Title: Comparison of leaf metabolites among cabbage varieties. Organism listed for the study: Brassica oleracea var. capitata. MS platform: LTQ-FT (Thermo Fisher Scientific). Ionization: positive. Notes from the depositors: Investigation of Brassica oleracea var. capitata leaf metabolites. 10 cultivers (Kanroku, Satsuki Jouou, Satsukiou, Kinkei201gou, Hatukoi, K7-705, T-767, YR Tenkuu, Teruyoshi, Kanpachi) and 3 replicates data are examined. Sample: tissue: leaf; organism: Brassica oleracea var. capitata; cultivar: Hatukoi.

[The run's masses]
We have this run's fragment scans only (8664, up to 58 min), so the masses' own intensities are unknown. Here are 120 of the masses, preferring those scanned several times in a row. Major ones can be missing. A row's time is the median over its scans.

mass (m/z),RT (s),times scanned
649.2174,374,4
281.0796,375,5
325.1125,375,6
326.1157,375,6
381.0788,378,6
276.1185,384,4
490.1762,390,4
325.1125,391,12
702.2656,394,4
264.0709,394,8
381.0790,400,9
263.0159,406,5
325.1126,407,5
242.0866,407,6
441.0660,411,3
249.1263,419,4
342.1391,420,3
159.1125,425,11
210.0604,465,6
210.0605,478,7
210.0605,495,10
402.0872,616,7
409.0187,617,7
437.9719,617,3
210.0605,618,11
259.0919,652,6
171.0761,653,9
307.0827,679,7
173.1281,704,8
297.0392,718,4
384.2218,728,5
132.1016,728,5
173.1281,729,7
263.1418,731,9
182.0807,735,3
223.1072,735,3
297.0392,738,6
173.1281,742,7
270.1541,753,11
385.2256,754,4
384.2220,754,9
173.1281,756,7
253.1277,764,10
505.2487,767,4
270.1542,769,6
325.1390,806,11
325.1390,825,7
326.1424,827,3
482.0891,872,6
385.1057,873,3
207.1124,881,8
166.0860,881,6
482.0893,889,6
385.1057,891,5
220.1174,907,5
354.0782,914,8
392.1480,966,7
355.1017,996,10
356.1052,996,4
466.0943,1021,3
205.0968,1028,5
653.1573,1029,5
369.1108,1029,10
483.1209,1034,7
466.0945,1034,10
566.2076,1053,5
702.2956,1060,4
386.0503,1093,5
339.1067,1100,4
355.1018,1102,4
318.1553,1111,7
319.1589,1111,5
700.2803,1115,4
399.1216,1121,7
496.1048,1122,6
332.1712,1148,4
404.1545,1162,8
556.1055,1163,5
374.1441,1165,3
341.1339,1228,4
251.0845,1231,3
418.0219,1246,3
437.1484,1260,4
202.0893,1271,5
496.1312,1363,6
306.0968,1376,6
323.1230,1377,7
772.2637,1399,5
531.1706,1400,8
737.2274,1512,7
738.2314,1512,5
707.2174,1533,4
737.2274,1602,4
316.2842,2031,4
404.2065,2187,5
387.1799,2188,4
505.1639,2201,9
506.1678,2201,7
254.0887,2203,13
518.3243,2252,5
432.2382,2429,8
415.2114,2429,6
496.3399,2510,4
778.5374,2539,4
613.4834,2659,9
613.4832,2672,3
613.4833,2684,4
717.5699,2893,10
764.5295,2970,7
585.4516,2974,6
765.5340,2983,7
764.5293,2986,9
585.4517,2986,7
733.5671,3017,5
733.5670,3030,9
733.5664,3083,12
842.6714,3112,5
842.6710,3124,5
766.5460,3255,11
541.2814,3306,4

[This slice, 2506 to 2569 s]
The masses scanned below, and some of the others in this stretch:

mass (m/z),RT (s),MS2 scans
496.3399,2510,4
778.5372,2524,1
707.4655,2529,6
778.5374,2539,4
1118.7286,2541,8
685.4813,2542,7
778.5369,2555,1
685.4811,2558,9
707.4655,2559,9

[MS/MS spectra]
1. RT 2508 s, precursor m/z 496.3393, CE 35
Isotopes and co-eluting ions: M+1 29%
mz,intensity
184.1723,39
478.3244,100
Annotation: Best ion formula, uncertain: C24H51NO7P+. A better scan would help confirm this.

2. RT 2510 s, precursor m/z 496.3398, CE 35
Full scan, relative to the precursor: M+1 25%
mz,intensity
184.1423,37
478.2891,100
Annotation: Best ion formula, uncertain: C24H51NO7P+. A better scan would help confirm this. Some main peaks are unassigned, so the spectrum may be mixed.

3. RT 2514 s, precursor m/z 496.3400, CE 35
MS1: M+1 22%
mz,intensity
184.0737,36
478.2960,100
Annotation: Best ion formula, uncertain: C24H51NO7P+. Some main peaks are unassigned, so the spectrum may be mixed.

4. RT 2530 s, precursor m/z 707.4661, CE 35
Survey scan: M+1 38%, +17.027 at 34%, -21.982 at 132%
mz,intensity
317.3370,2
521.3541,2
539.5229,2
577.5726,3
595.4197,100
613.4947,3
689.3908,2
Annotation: Best ion formula, uncertain: C38H69NaO8P+. Another ion of the same compound would help confirm this.

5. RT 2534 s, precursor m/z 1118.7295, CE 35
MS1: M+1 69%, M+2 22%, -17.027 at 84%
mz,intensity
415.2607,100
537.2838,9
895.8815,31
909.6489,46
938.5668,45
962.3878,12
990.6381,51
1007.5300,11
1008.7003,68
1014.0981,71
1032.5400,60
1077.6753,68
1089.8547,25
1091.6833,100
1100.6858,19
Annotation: Best ion formula, uncertain: C60H96N9O11+. Another ion of the same compound would help confirm this. Estimated probability 0.71.

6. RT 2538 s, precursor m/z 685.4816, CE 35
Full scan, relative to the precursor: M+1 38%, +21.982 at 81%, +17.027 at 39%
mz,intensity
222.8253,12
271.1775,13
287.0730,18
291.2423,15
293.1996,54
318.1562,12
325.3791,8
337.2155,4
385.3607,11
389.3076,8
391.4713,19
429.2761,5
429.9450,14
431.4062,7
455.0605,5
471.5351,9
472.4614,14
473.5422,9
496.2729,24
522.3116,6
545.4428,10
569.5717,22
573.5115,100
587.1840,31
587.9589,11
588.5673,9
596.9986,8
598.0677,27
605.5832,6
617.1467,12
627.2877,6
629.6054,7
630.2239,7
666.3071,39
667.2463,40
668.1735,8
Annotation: Best ion formula, uncertain: C38H70O8P+. A better scan would help confirm this. Some main peaks are unassigned, so the spectrum may be mixed.

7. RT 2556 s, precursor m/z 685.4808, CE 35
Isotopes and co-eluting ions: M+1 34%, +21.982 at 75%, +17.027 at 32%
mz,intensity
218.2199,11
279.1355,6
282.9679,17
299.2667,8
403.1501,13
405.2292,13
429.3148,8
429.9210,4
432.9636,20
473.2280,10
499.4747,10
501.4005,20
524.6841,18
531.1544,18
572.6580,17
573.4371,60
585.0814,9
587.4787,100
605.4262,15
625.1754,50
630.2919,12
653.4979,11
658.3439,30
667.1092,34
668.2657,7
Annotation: Best ion formula, uncertain: C38H70O8P+. A better scan would help confirm this. Some main peaks are unassigned, so the spectrum may be mixed.

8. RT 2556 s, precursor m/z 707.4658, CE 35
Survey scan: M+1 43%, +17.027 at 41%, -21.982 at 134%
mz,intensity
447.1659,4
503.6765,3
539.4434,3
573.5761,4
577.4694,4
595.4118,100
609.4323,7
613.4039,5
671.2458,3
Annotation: Tentatively the lipid PA 35:3 (C38H69O8P, [M+Na]+). Another ion of the same compound would help confirm this. Estimated probability 0.59.

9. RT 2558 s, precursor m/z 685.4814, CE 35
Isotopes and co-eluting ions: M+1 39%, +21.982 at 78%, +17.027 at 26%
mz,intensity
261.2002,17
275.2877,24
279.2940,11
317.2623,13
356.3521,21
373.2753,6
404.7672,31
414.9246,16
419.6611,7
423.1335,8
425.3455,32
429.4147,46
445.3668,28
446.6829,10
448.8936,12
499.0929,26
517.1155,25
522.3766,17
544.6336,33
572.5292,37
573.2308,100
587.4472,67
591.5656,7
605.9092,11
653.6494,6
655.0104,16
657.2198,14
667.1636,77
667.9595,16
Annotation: Best ion formula, uncertain: C38H70O8P+. A better scan would help confirm this. Some main peaks are unassigned, so the spectrum may be mixed.

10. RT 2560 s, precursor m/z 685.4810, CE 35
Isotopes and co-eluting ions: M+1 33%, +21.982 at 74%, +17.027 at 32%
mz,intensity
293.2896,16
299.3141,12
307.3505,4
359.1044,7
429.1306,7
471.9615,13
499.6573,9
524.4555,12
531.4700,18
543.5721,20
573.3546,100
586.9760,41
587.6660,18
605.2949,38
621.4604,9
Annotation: Best ion formula, uncertain: C38H70O8P+. A better scan would help confirm this. Some main peaks are unassigned, so the spectrum may be mixed.

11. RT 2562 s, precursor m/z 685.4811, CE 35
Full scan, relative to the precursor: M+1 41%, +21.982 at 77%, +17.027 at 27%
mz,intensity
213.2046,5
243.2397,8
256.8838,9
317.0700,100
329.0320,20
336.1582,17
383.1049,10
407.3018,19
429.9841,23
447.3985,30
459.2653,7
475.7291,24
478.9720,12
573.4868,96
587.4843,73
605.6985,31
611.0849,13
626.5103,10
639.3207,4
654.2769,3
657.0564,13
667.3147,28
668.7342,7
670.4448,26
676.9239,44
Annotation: Best ion formula, uncertain: C38H70O8P+. A better scan would help confirm this.

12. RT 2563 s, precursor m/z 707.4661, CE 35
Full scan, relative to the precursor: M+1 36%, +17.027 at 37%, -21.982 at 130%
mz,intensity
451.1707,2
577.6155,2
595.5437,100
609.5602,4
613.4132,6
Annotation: Best ion formula, uncertain: C38H69NaO8P+. Another ion of the same compound would help confirm this. Some main peaks are unassigned, so the spectrum may be mixed.

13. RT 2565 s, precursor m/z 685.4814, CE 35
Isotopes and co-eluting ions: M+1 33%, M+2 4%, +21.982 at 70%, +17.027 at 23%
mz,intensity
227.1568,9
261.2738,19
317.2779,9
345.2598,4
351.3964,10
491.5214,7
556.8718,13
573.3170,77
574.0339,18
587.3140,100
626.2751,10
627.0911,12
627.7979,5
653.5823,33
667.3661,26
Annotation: Best ion formula, uncertain: C38H70O8P+. A better scan would help confirm this. Some main peaks are unassigned, so the spectrum may be mixed.

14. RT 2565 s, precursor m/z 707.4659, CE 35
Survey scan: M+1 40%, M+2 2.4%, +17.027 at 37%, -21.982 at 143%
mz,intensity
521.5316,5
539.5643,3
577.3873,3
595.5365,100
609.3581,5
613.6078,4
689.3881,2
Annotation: Best ion formula, uncertain: C38H69NaO8P+. Another ion of the same compound would help confirm this. Some main peaks are unassigned, so the spectrum may be mixed.

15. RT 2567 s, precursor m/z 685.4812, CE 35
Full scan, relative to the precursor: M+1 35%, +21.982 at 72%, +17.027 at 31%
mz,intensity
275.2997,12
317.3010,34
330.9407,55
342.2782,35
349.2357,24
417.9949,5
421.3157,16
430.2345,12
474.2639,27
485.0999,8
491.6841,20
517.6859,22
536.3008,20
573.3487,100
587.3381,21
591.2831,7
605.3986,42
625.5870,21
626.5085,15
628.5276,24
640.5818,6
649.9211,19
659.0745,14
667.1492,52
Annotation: Best ion formula, uncertain: C38H70O8P+. A better scan would help confirm this. Some main peaks are unassigned, so the spectrum may be mixed.

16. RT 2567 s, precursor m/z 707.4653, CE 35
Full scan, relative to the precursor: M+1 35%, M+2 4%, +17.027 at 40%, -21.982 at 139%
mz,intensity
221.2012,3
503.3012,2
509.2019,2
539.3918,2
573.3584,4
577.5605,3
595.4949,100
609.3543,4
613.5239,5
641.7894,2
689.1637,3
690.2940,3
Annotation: Best ion formula, uncertain: C38H69NaO8P+. Another ion of the same compound would help confirm this.

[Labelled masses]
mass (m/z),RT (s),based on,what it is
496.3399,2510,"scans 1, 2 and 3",tentatively C24H51NO7P+
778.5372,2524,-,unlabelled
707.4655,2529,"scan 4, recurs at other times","tentatively C38H69NaO8P+ (perhaps background, or a peak's tail)"
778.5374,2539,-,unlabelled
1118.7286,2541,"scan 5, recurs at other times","tentatively C60H96N9O11+ (perhaps background, or a peak's tail)"
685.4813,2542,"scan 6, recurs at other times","tentatively C38H70O8P+ (the spectrum may be mixed) (perhaps background, or a peak's tail)"
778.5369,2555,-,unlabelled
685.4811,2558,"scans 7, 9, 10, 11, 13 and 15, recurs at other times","tentatively C38H70O8P+ (the spectrum may be mixed) (perhaps background, or a peak's tail)"
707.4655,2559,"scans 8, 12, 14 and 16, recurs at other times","tentatively PA 35:3, C38H69O8P [M+Na]+ (perhaps background, or a peak's tail)"